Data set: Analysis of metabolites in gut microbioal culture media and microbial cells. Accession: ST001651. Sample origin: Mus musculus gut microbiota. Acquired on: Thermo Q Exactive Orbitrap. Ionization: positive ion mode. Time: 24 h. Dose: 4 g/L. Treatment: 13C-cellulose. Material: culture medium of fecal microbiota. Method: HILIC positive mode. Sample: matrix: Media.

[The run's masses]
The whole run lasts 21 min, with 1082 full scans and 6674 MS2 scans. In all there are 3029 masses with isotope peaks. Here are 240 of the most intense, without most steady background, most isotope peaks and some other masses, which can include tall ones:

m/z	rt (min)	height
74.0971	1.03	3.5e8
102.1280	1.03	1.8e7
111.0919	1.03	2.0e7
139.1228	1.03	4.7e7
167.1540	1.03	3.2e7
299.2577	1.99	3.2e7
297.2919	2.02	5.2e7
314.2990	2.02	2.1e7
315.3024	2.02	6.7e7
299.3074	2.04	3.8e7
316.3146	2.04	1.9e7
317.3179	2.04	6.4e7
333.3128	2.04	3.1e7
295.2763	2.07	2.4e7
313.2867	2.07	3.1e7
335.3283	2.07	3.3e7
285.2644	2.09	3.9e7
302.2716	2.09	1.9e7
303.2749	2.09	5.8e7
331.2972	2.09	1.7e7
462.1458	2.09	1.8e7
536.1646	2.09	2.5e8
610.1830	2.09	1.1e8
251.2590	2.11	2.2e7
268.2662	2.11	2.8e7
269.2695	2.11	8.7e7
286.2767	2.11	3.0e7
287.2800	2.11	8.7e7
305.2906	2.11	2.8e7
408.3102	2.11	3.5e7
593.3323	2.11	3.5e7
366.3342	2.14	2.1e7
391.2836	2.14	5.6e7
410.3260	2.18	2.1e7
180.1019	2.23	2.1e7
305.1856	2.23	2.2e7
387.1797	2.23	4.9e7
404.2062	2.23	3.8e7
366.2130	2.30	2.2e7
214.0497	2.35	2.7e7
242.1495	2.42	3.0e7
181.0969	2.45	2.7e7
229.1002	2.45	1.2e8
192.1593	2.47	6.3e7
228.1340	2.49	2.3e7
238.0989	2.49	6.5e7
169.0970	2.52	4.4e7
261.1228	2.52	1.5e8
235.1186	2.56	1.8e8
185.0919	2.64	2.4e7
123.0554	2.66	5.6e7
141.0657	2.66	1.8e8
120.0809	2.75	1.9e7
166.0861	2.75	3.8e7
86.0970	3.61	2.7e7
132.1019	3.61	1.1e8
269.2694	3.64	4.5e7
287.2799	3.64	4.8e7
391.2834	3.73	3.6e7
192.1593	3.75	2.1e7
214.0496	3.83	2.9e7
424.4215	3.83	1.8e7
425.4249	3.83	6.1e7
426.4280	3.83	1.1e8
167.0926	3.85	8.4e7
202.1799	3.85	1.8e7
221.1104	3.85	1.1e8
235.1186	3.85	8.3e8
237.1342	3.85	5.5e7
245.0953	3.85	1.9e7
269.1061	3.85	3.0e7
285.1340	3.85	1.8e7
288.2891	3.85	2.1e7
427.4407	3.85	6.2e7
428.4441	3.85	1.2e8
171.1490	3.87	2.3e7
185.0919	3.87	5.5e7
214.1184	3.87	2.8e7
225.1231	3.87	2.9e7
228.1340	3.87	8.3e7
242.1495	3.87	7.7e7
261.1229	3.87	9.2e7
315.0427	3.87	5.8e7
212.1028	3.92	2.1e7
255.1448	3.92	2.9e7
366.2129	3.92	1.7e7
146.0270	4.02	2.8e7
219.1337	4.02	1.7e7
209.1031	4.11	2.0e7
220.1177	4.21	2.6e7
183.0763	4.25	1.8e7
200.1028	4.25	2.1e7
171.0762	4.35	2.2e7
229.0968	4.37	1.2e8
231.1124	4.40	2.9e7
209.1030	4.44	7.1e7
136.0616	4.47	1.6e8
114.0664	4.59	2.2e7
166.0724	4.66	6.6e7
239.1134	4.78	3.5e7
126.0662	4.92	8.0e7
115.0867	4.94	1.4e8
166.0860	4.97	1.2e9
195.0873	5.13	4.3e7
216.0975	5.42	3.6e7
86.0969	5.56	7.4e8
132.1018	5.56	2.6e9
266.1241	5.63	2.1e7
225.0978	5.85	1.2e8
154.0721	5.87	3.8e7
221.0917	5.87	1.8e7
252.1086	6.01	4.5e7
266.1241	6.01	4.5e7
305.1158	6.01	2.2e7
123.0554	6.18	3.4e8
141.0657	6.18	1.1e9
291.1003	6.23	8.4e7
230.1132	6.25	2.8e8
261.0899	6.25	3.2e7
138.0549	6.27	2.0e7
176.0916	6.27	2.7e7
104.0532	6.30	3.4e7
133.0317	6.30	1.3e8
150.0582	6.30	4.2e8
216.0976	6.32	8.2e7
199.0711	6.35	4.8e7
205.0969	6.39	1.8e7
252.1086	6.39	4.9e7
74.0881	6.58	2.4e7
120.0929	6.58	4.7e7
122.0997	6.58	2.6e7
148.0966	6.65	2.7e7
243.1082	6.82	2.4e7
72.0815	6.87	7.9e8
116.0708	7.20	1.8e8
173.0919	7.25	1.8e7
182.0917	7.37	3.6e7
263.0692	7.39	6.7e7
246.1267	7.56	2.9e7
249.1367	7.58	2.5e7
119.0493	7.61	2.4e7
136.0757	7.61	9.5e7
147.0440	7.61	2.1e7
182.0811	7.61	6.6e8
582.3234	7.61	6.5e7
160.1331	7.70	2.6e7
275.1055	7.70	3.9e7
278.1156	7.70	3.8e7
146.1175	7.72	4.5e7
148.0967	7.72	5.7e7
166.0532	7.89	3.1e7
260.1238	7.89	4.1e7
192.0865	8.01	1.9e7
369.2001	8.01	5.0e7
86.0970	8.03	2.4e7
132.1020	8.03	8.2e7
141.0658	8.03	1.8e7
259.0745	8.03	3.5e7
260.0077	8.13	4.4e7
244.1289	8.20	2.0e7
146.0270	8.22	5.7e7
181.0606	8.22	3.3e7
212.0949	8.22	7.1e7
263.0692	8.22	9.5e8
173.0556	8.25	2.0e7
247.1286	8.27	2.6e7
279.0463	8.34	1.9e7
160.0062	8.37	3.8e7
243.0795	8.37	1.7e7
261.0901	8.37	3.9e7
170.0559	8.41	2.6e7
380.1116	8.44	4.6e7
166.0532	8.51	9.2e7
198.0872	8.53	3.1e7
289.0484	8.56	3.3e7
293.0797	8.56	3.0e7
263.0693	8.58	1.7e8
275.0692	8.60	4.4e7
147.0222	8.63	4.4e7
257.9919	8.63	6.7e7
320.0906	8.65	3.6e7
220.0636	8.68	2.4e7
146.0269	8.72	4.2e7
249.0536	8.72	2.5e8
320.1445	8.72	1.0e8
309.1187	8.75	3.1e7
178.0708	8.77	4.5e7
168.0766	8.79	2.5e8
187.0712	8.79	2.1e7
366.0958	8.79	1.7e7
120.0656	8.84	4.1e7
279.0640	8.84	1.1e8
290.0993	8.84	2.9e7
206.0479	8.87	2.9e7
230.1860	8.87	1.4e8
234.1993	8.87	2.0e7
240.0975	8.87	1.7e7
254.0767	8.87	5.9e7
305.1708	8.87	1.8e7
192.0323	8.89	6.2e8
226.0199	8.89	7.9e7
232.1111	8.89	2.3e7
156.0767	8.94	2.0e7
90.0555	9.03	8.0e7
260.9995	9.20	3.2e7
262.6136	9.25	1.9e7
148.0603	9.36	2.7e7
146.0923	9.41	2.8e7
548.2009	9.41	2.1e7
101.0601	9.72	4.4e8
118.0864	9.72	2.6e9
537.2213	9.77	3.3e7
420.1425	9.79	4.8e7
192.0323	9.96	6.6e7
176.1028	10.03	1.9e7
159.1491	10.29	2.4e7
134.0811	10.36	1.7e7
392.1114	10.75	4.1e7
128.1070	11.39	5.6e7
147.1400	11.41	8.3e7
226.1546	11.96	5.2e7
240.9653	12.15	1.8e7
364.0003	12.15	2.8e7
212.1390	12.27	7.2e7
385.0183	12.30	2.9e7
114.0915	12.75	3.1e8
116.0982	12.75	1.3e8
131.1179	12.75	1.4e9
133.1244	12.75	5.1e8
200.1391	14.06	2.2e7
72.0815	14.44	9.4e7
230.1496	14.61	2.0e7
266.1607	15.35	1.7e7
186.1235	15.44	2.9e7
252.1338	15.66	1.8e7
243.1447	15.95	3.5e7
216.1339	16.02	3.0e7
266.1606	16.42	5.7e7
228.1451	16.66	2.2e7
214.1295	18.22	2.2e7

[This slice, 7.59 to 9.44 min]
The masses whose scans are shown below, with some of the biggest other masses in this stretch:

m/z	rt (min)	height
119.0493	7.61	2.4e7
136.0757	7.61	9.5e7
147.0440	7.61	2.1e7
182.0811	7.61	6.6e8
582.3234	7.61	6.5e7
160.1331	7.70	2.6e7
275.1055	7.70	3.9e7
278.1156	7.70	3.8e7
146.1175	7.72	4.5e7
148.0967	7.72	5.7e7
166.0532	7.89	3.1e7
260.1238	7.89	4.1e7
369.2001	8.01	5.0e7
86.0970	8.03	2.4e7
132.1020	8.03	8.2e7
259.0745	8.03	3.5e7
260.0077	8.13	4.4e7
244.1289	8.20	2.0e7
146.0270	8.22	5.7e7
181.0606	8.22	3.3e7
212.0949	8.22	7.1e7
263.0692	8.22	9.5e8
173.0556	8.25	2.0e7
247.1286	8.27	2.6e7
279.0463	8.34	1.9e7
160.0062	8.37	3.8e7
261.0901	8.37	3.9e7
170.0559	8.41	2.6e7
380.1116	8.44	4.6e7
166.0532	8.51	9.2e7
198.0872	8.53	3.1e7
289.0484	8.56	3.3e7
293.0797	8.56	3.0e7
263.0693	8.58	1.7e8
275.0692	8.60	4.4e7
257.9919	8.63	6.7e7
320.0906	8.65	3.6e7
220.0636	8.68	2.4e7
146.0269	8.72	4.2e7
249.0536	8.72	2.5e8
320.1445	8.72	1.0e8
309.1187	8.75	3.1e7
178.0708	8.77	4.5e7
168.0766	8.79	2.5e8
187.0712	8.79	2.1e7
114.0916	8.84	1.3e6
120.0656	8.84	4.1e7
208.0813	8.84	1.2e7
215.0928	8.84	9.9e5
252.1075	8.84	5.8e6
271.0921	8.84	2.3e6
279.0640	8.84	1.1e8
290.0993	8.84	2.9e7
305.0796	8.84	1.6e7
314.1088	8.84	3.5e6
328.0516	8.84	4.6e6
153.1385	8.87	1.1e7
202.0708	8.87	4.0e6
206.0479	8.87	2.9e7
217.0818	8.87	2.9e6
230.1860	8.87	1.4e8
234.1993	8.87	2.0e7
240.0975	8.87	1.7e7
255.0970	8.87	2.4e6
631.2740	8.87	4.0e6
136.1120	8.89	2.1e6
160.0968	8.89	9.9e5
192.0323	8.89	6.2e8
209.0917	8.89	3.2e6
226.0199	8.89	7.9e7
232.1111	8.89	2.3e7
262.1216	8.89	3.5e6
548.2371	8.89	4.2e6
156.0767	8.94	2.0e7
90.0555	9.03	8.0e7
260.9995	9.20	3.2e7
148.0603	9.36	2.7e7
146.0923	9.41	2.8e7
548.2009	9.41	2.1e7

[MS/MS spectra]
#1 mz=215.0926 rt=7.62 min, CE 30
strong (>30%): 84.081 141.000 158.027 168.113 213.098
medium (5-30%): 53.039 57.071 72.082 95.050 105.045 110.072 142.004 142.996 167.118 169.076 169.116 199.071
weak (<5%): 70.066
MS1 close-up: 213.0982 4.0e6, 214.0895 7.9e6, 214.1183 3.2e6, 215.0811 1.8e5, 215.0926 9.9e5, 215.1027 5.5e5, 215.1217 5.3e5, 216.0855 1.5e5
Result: Fragments with one fitting formula: 105.045 C6H5N2+, 95.050 C6H7O+, 84.081 C5H10N+, 72.082 C4H10N+, 57.071 C4H9+, 53.039 C4H5+. The spectrum may be mixed.

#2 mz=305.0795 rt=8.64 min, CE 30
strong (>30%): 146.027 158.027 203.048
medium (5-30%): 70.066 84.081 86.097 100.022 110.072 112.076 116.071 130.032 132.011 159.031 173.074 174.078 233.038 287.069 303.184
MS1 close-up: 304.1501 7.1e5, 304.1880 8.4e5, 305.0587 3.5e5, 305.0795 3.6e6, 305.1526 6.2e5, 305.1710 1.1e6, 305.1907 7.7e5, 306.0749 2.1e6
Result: Ion C11H17N2O6S+, likely [M+H]+ of C11H16N2O6S; structure open. Confidence 0.82. Class: Carboxylic acids and derivatives.
Fragment ions: m/z 287.069 C11H15N2O5S+ loss of H2O; m/z 233.038 C11H9N2O2S+; m/z 203.048 C7H11N2O3S+; m/z 173.074 C7H13N2OS+; m/z 158.027 C6H8NO2S+; m/z 146.027 C5H8NO2S+; m/z 132.011 C4H6NO2S+; m/z 130.032 C5H8NOS+; m/z 116.071 C5H10NO2+; m/z 112.076 C6H10NO+; m/z 100.022 C4H6NS+; m/z 86.097 C5H12N+; m/z 84.081 C5H10N+; m/z 70.066 C4H8N+

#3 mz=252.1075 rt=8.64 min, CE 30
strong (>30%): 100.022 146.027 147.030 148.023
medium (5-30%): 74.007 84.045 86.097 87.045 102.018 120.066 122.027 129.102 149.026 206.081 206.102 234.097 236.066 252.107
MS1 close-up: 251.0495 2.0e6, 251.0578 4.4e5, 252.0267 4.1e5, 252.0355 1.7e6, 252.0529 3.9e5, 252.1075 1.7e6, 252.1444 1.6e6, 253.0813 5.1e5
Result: Ion C9H18NO7+, likely [M+H]+ of C9H17NO7; structure open. The spectrum may be mixed.

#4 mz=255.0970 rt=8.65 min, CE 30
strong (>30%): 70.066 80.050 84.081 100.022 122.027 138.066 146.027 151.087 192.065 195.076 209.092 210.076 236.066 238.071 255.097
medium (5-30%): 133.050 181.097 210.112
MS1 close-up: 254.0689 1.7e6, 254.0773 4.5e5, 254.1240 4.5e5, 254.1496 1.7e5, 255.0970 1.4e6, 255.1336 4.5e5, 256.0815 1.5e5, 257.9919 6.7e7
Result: Neutral losses: NH3 to 238.071, CH3NO to 210.076, CH2O2 to 209.092, C2H4O2 to 195.076. Fragments with one fitting formula: 138.066 C6H8N3O+, 84.081 C5H10N+, 80.050 C5H6N+, 70.066 C4H8N+.

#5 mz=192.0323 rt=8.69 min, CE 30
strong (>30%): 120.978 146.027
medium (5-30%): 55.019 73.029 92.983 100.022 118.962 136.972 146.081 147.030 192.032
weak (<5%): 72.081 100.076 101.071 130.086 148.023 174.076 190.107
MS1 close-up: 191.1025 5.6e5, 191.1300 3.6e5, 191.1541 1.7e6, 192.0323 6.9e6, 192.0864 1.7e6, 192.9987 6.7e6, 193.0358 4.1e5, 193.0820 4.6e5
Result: Ion C6H10NO4S+, likely [M+H]+ of C6H9NO4S; structure open. Confidence 0.90. Class: Carboxylic acids and derivatives.
Candidates for C6H9NO4S [M+H]+, with the chance of each: 22% thiomorpholine-2,5-dicarboxylic acid, O=C(O)C1CSC(C(=O)O)CN1; 22% 2-methyl-1,3-thiazolidine-2,4-dicarboxylic acid, CC1(C(=O)O)NC(C(=O)O)CS1; 6% thiomorpholine-3,5-dicarboxylic acid, O=C(O)C1CSCC(C(=O)O)N1; 4% 2-(carboxymethyl)-1,3-thiazolidine-4-carboxylic acid, O=C(O)CC1NC(C(=O)O)CS1; 46% something else
Fragment ions: m/z 192.032 C6H10NO4S+ (precursor); m/z 146.027 C5H8NO2S+ loss of CH2O2; m/z 100.022 C4H6NS+ loss of C2H4O4; m/z 73.029 C3H5O2+; m/z 55.019 C3H3O+

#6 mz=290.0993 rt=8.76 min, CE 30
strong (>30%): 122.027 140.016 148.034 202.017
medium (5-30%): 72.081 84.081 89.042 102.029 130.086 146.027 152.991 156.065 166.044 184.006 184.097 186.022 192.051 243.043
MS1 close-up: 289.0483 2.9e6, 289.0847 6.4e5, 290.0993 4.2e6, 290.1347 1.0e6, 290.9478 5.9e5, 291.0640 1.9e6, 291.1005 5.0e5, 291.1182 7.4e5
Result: Fragments with one fitting formula: 84.081 C5H10N+, 72.081 C4H10N+.

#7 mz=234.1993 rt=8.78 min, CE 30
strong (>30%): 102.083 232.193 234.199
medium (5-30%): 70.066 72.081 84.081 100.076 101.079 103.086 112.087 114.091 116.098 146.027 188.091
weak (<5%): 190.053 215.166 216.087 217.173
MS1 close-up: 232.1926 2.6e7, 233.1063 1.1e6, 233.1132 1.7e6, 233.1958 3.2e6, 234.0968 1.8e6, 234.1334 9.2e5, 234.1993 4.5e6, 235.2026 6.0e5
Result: Fragments with one fitting formula: 72.081 C4H10N+.

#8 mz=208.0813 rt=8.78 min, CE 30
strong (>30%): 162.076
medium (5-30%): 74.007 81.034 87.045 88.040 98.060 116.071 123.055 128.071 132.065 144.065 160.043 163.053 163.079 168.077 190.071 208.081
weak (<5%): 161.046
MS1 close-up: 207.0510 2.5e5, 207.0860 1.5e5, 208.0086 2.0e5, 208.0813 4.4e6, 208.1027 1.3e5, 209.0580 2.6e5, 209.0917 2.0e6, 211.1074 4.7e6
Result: Ion C7H14NO6+, likely [M+H]+ of C7H13NO6; structure open. Confidence 0.98. Class: Carboxylic acids and derivatives.
Fragment ions: m/z 208.081 C7H14NO6+ (precursor); m/z 190.071 C7H12NO5+ loss of H2O; m/z 162.076 C6H12NO4+ loss of CH2O2; m/z 144.065 C6H10NO3+ loss of CH2O2 + H2O; m/z 132.065 C5H10NO3+ loss of C2H4O3; m/z 128.071 C6H10NO2+ loss of CH4O4; m/z 116.071 C5H10NO2+ loss of C2H4O4; m/z 98.060 C5H8NO+; m/z 88.040 C3H6NO2+; m/z 87.045 C4H7O2+; m/z 81.034 C5H5O+

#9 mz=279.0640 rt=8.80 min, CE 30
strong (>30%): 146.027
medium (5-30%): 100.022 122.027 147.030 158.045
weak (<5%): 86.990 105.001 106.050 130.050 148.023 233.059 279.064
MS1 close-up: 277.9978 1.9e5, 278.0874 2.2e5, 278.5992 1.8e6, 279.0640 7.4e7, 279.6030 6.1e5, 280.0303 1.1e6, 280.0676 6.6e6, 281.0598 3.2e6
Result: Level 4: C9H14N2O6S | [M+H]+.
Fragment ions: m/z 279.064 C9H15N2O6S+ (precursor); m/z 158.045 C6H8NO4+; m/z 146.027 C5H8NO2S+; m/z 122.027 C3H8NO2S+; m/z 100.022 C4H6NS+

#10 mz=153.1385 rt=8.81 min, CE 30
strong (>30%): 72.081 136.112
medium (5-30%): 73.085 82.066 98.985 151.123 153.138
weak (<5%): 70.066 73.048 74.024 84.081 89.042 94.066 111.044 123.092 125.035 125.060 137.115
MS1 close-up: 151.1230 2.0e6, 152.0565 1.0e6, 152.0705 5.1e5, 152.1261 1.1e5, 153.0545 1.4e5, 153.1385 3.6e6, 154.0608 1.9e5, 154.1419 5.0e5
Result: The ion is C9H17N2+. Confidence 0.99.
Fragment ions: m/z 153.138 C9H17N2+ (precursor); m/z 136.112 C9H14N+ loss of NH3; m/z 82.066 C5H8N+ loss of C4H9N; m/z 72.081 C4H10N+ loss of C5H7N

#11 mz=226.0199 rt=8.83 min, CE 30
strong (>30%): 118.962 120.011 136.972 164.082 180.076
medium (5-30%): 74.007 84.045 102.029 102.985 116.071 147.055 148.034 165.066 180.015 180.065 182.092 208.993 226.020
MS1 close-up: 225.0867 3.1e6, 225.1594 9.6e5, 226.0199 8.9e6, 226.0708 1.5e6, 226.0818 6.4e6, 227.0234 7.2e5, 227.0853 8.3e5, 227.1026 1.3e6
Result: Tentative composition C6H12NO4S2+. Confidence 0.86. Class: Carboxylic acids and derivatives. The spectrum may be mixed.
Fragment ions: m/z 226.020 C6H12NO4S2+ (precursor); m/z 208.993 C6H9O4S2+ loss of NH3; m/z 180.015 C5H10NO2S2+ loss of CH2O2; m/z 136.972 C3H5O2S2+ loss of C3H7NO2; m/z 120.011 C3H6NO2S+; m/z 118.962 C3H3OS2+; m/z 116.071 C5H10NO2+; m/z 102.985 C3H3O2S+; m/z 84.045 C4H6NO+; m/z 74.007 C2H4NS+

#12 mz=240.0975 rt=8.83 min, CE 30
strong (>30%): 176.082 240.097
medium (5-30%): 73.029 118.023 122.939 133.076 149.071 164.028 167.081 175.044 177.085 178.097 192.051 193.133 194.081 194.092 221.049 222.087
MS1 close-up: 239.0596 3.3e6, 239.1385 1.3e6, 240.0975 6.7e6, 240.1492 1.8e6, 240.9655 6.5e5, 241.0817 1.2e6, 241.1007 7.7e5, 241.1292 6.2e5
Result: The ion is C10H14N3O4+. Confidence 0.99. Class: Carboxylic acids and derivatives.
Fragment ions: m/z 240.097 C10H14N3O4+ (precursor); m/z 222.087 C10H12N3O3+ loss of H2O; m/z 194.092 C9H12N3O2+ loss of CH2O2; m/z 178.097 C9H12N3O+ loss of CH2O3; m/z 176.082 C9H10N3O+ loss of CH2O2 + H2O; m/z 167.081 C8H11N2O2+ loss of C2H3NO2; m/z 149.071 C8H9N2O+ loss of C2H5NO3; m/z 133.076 C8H9N2+; m/z 73.029 C3H5O2+

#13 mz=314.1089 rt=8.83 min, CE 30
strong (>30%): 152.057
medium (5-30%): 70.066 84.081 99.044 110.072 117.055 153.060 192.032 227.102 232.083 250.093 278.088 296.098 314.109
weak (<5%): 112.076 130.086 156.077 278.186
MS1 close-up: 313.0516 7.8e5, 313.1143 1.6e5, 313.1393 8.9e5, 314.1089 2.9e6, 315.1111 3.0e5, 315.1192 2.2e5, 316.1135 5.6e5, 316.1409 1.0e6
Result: Neutral losses: H2O to 296.098, C6H10O5 to 152.057. Fragments with one fitting formula: 117.055 C5H9O3+, 99.044 C5H7O2+, 84.081 C5H10N+, 70.066 C4H8N+.

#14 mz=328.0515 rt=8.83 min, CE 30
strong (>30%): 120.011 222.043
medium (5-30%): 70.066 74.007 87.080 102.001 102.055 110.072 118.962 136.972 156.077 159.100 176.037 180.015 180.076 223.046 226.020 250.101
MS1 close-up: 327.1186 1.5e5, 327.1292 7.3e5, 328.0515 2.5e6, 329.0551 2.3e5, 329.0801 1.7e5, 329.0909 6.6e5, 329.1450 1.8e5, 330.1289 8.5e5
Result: Fragments with one fitting formula: 102.055 C4H8NO2+, 70.066 C4H8N+.

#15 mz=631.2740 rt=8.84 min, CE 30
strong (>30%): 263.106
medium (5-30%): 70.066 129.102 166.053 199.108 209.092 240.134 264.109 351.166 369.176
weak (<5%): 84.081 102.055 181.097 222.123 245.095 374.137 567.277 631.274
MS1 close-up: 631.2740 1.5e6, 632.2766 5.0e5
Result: Ion C26H43N6O10S+, likely [M+H]+ of C26H42N6O10S; structure open. Confidence 0.93. Class: Polypeptides.
Candidates for C26H42N6O10S [M+H]+, with the chance of each: 23% CS(=O)CCC(NC(=O)C1CCCN1C(=O)C(CCC(=O)O)NC(=O)C(CCCCN)NC(=O)C1CCC(=O)N1)C(=O)O (in silico); 77% something else
Fragment ions: m/z 631.274 C26H43N6O10S+ (precursor); m/z 240.134 C11H18N3O3+; m/z 209.092 C10H13N2O3+; m/z 199.108 C9H15N2O3+; m/z 166.053 C5H12NO3S+; m/z 129.102 C6H13N2O+; m/z 70.066 C4H8N+

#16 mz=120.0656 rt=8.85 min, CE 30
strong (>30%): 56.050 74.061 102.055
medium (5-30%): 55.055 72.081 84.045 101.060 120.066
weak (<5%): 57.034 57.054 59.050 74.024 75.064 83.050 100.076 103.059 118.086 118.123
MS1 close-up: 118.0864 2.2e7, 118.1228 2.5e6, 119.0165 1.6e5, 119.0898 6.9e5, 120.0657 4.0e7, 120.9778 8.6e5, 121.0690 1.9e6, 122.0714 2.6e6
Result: Ion C4H10NO3+, likely [M+H]+ of C4H9NO3; structure open. Confidence 0.98. Class: Carboxylic acids and derivatives.
Candidates for C4H9NO3 [M+H]+, with the chance of each: 16% threonine, CC(O)C(N)C(=O)O; 84% something else
Fragment ions: m/z 120.066 C4H10NO3+ (precursor); m/z 102.055 C4H8NO2+ loss of H2O; m/z 84.045 C4H6NO+ loss of 2 H2O; m/z 74.061 C3H8NO+ loss of CH2O2; m/z 57.034 C3H5O+ loss of CH5NO2; m/z 56.050 C3H6N+ loss of CH2O2 + H2O

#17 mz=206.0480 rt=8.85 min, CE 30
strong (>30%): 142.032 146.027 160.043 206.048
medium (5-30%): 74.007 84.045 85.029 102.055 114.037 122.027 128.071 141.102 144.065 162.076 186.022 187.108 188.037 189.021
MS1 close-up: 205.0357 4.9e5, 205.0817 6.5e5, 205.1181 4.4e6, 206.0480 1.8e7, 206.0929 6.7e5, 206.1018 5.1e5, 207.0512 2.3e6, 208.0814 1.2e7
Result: The ion is C7H12NO4S+. Confidence 0.95. Class: Carboxylic acids and derivatives. This scan alone may not settle the call.
Candidates for C7H11NO4S [M+H]+, with the chance of each: 6% 4-[[(1R)-1-carboxy-2-sulfanylethyl]amino]but-2-enoic acid, O=C(O)C=CCNC(CS)C(=O)O; 4% 4-[(2R)-2-amino-2-carboxyethyl]sulfanylbut-2-enoic acid, NC(CSCC=CC(=O)O)C(=O)O; 90% something else
Fragment ions: m/z 206.048 C7H12NO4S+ (precursor); m/z 189.021 C7H9O4S+ loss of NH3; m/z 188.037 C7H10NO3S+ loss of H2O; m/z 162.076 C6H12NO4+ loss of CS; m/z 160.043 C6H10NO2S+ loss of CH2O2; m/z 146.027 C5H8NO2S+ loss of C2H4O2; m/z 144.065 C6H10NO3+ loss of CH2OS; m/z 142.032 C6H8NOS+ loss of CH2O2 + H2O; m/z 128.071 C6H10NO2+ loss of CH2O2S; m/z 122.027 C3H8NO2S+ loss of C4H4O2; m/z 114.037 C5H8NS+ loss of C2H4O4; m/z 102.055 C4H8NO2+; m/z 85.029 C4H5O2+; m/z 84.045 C4H6NO+; m/z 74.007 C2H4NS+

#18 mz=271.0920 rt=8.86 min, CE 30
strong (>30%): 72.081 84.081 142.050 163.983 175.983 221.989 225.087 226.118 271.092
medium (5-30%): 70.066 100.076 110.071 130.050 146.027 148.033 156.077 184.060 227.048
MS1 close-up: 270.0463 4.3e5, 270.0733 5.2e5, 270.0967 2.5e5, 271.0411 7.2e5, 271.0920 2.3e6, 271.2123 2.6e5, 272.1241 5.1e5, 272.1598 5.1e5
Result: Tentative composition C11H15N2O6+. This ion alone may not settle the call. Confidence 0.57.
Fragment ions: m/z 271.092 C11H15N2O6+ (precursor); m/z 225.087 C10H13N2O4+ loss of CH2O2; m/z 184.060 C8H10NO4+ loss of C3H5NO2; m/z 142.050 C6H8NO3+; m/z 130.050 C5H8NO3+; m/z 100.076 C5H10NO+; m/z 84.081 C5H10N+; m/z 72.081 C4H10N+; m/z 70.066 C4H8N+

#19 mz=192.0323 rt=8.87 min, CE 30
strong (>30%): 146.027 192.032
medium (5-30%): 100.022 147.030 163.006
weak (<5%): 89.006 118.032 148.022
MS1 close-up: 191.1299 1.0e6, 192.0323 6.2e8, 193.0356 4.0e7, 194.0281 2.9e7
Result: The ion is C6H10NO4S+. Confidence 1.00. Class: Carboxylic acids and derivatives.
Fragment ions: m/z 192.032 C6H10NO4S+ (precursor); m/z 163.006 C5H7O4S+ loss of CH3N; m/z 146.027 C5H8NO2S+ loss of CH2O2; m/z 100.022 C4H6NS+ loss of C2H4O4

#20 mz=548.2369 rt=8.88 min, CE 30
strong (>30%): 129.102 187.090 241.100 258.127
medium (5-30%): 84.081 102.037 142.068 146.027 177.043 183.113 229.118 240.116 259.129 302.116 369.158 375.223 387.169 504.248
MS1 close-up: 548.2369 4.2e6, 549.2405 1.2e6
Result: Fragments with one fitting formula: 84.081 C5H10N+. Ranked ion formulas (unconfirmed): C31H35FN3O3S+ 0.46.

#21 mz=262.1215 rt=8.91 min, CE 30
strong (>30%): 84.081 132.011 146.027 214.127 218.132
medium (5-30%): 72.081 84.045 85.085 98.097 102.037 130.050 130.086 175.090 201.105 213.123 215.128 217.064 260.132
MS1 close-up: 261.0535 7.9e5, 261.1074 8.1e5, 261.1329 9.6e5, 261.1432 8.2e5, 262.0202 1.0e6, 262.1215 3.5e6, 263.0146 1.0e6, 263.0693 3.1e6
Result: Neutral losses: CO2 to 218.132, C2H7N to 217.064. Fragments with one fitting formula: 130.050 C5H8NO3+, 98.097 C6H12N+, 84.081 C5H10N+, 84.045 C4H6NO+, 72.081 C4H10N+. Ranked ion formulas (unconfirmed): C10H20N3O3S+ 0.23.

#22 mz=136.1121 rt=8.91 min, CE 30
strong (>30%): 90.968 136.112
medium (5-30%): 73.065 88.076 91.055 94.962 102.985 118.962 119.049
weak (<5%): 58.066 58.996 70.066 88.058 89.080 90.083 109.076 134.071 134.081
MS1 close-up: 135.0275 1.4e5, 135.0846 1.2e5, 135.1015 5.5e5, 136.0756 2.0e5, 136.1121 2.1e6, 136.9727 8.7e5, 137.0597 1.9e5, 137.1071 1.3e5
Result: Comes out with scan 10, whose fragments include this mass, so it may be a piece broken off in the ion source. Going by this scan only: Tentative composition C9H14N+.

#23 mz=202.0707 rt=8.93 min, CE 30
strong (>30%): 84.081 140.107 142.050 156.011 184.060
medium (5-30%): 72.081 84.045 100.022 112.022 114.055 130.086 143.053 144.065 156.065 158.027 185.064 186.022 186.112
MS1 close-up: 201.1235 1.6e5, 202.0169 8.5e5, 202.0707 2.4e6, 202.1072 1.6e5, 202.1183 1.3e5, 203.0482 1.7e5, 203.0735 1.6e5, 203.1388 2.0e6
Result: The ion is C8H12NO5+. Confidence 0.99.
Candidates for C8H11NO5 [M+H]+, with the chance of each: 20% 1-(2-carboxyethyl)-5-oxopyrrolidine-2-carboxylic acid, O=C(O)CCN1C(=O)CCC1C(=O)O; 80% something else
Fragment ions: m/z 184.060 C8H10NO4+ loss of H2O; m/z 156.065 C7H10NO3+ loss of CH2O2; m/z 144.065 C6H10NO3+ loss of C2H2O2; m/z 142.050 C6H8NO3+ loss of C2H4O2; m/z 130.086 C6H12NO2+ loss of C2O3; m/z 114.055 C5H8NO2+ loss of C3H4O3; m/z 84.081 C5H10N+; m/z 84.045 C4H6NO+; m/z 72.081 C4H10N+

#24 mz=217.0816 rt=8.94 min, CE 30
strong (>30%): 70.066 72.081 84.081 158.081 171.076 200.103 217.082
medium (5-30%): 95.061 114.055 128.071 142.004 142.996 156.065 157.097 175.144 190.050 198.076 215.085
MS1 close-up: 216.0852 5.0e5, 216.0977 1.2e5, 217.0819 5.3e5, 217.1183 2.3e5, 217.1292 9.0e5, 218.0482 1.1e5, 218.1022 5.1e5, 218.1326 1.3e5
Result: Ion C8H13N2O5+, likely [M+H]+ of C8H12N2O5; structure open. Confidence 0.74. The spectrum may be mixed.
Fragment ions: m/z 217.082 C8H13N2O5+ (precursor); m/z 171.076 C7H11N2O3+ loss of CH2O2; m/z 158.081 C7H12NO3+ loss of CHNO2; m/z 156.065 C7H10NO3+ loss of CH3NO2; m/z 128.071 C6H10NO2+ loss of C2H3NO3; m/z 114.055 C5H8NO2+; m/z 95.061 C5H7N2+; m/z 84.081 C5H10N+; m/z 72.081 C4H10N+; m/z 70.066 C4H8N+

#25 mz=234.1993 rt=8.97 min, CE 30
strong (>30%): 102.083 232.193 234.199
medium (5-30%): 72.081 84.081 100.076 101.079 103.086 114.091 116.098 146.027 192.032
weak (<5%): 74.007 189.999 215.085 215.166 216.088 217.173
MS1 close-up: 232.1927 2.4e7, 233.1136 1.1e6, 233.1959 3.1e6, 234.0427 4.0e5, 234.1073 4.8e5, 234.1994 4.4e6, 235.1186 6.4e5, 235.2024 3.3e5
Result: Fragments with one fitting formula: 72.081 C4H10N+.

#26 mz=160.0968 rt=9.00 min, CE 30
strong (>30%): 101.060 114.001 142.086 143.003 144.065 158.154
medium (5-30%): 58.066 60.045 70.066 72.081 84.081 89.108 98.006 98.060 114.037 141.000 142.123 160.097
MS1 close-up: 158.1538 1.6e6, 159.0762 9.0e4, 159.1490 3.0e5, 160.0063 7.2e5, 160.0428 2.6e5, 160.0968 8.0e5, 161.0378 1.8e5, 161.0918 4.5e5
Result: Tentative composition C7H14NO3+. The spectrum may be mixed.

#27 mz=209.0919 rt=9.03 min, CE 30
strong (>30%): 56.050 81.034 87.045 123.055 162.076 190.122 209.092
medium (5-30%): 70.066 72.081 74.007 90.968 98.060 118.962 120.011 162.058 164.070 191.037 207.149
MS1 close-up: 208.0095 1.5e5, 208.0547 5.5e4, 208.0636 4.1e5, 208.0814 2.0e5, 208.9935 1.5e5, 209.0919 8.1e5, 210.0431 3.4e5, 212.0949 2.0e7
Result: Tentative composition C10H13N2O3+. Confidence 0.87.
Candidates for C10H12N2O3 [M+H]+, with the chance of each: 34% Allobarbital, C=CCC1(CC=C)C(=O)NC(=O)NC1=O; 66% something else
Fragment ions: m/z 209.092 C10H13N2O3+ (precursor); m/z 164.070 C9H10NO2+ loss of CH3NO; m/z 123.055 C6H7N2O+ loss of C4H6O2; m/z 98.060 C5H8NO+; m/z 87.045 C4H7O2+; m/z 81.034 C5H5O+; m/z 72.081 C4H10N+; m/z 70.066 C4H8N+; m/z 56.050 C3H6N+

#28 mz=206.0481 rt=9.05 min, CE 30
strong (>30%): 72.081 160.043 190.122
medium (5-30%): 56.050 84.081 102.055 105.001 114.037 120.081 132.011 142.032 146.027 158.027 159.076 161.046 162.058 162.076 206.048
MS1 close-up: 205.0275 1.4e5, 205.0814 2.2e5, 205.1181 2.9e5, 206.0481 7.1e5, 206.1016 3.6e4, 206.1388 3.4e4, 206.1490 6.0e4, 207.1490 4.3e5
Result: Ion C7H12NO4S+, likely [M+H]+ of C7H11NO4S; structure open. Confidence 0.93. Class: Carboxylic acids and derivatives.
Candidates for C7H11NO4S [M+H]+, with the chance of each: 8% CC(C(=O)O)C1NC(C(=O)O)CS1 (in silico); 6% 1,4-thiazepane-3,5-dicarboxylic acid, O=C(O)C1CCSCC(C(=O)O)N1; 4% CC1SCC(C(=O)O)NC1C(=O)O (in silico); 3% 5-(1-hydroxyethyl)-6-oxothiomorpholine-3-carboxylic acid, CC(O)C1NC(C(=O)O)CSC1=O; 79% something else
Fragment ions: m/z 206.048 C7H12NO4S+ (precursor); m/z 162.076 C6H12NO4+ loss of CS; m/z 162.058 C6H12NO2S+ loss of CO2; m/z 160.043 C6H10NO2S+ loss of CH2O2; m/z 158.027 C6H8NO2S+ loss of CH4O2; m/z 146.027 C5H8NO2S+ loss of C2H4O2; m/z 142.032 C6H8NOS+ loss of CH2O2 + H2O; m/z 132.011 C4H6NO2S+ loss of C3H6O2; m/z 114.037 C5H8NS+ loss of C2H4O4; m/z 105.001 C3H5O2S+; m/z 102.055 C4H8NO2+; m/z 84.081 C5H10N+; m/z 72.081 C4H10N+; m/z 56.050 C3H6N+

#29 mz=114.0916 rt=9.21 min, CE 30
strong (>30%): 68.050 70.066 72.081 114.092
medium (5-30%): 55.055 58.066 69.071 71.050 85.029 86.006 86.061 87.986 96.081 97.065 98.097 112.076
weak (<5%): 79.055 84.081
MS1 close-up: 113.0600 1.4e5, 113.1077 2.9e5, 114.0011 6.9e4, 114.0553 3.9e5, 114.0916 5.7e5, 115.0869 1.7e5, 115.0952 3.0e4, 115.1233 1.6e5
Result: The ion is C6H12NO+. Confidence 1.00.
Fragment ions: m/z 114.092 C6H12NO+ (precursor); m/z 97.065 C6H9O+ loss of NH3; m/z 96.081 C6H10N+ loss of H2O; m/z 86.061 C4H8NO+ loss of C2H4; m/z 84.081 C5H10N+ loss of CH2O; m/z 79.055 C6H7+ loss of H2O + NH3; m/z 72.081 C4H10N+ loss of C2H2O; m/z 71.050 C4H7O+ loss of C2H5N; m/z 70.066 C4H8N+ loss of C2H4O; m/z 69.071 C5H9+ loss of CH3NO; m/z 68.050 C4H6N+ loss of C2H6O; m/z 58.066 C3H8N+ loss of C3H4O; m/z 55.055 C4H7+ loss of C2H5NO

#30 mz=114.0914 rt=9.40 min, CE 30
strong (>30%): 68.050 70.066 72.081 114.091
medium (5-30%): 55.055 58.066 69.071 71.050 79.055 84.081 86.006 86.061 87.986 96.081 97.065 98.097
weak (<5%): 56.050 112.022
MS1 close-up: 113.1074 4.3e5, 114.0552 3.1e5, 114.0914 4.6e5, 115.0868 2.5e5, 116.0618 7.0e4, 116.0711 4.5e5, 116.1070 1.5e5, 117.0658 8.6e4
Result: The ion is C6H12NO+. Confidence 1.00.
Fragment ions: m/z 114.091 C6H12NO+ (precursor); m/z 97.065 C6H9O+ loss of NH3; m/z 96.081 C6H10N+ loss of H2O; m/z 86.061 C4H8NO+ loss of C2H4; m/z 84.081 C5H10N+ loss of CH2O; m/z 79.055 C6H7+ loss of H2O + NH3; m/z 72.081 C4H10N+ loss of C2H2O; m/z 71.050 C4H7O+ loss of C2H5N; m/z 70.066 C4H8N+ loss of C2H4O; m/z 69.071 C5H9+ loss of CH3NO; m/z 68.050 C4H6N+ loss of C2H6O; m/z 58.066 C3H8N+ loss of C3H4O; m/z 56.050 C3H6N+ loss of C3H6O; m/z 55.055 C4H7+ loss of C2H5NO

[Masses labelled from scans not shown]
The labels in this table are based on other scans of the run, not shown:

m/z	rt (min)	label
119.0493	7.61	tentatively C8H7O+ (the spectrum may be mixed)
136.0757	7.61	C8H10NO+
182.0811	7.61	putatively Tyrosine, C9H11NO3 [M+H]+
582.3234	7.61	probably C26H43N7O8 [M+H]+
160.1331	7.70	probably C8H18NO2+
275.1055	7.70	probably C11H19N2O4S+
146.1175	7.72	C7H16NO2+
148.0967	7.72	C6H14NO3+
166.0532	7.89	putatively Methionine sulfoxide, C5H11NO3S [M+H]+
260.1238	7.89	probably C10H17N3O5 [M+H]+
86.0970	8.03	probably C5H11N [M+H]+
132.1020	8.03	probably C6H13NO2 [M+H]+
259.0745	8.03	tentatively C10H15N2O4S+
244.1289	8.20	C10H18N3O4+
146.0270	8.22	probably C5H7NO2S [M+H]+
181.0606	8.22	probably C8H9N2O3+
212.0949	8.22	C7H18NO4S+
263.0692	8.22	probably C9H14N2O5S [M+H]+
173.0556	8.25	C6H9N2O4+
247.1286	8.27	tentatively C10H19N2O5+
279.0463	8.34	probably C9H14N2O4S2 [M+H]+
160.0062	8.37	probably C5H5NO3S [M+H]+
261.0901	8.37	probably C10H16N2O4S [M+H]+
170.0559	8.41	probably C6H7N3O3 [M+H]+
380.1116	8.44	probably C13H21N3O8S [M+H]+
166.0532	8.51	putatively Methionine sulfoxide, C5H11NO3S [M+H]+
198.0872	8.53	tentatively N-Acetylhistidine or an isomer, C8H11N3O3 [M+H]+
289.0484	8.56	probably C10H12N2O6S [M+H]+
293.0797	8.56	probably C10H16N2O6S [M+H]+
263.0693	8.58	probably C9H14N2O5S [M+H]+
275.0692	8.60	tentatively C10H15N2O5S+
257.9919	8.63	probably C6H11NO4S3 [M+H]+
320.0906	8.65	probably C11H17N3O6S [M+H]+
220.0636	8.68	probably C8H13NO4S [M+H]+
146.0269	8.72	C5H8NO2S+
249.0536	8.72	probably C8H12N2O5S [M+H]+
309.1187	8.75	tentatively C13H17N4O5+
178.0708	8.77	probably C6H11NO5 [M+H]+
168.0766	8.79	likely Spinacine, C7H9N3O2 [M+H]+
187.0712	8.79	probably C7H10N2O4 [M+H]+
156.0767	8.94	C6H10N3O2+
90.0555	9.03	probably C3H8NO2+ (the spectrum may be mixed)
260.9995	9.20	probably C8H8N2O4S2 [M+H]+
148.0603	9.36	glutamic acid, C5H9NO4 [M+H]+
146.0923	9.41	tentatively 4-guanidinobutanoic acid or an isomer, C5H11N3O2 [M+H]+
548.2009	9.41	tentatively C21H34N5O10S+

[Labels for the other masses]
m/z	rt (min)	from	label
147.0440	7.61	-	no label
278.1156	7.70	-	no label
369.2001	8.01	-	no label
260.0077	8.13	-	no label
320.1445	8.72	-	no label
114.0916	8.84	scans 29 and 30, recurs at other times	C6H12NO+ (perhaps background, or a peak's tail)
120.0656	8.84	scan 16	probably C4H9NO3 [M+H]+
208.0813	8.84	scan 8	probably C7H13NO6 [M+H]+
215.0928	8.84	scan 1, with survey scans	probably an isotope peak of 212.0949
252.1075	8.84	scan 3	probably C9H17NO7 [M+H]+ (the spectrum may be mixed)
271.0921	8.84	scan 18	tentatively C11H15N2O6+
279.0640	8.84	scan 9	probably C9H14N2O6S [M+H]+
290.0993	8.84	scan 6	no label
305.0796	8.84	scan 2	probably C11H16N2O6S [M+H]+
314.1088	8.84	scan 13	no label
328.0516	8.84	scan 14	no label
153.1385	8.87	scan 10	C9H17N2+
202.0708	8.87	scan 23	C8H12NO5+
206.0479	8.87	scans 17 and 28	probably C7H11NO4S [M+H]+
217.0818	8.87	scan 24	probably C8H12N2O5 [M+H]+ (the spectrum may be mixed)
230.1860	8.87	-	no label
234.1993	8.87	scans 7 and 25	no label
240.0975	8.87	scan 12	C10H14N3O4+
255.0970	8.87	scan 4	no label
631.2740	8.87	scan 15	probably C26H42N6O10S [M+H]+
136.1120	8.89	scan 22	tentatively C9H14N+
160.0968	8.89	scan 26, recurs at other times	tentatively C7H14NO3+ (the spectrum may be mixed) (perhaps background, or a peak's tail)
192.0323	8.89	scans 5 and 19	probably C6H9NO4S [M+H]+
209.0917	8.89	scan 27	tentatively C10H13N2O3+
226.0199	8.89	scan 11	tentatively C6H12NO4S2+ (the spectrum may be mixed)
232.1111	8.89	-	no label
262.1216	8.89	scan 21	no label
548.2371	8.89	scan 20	no label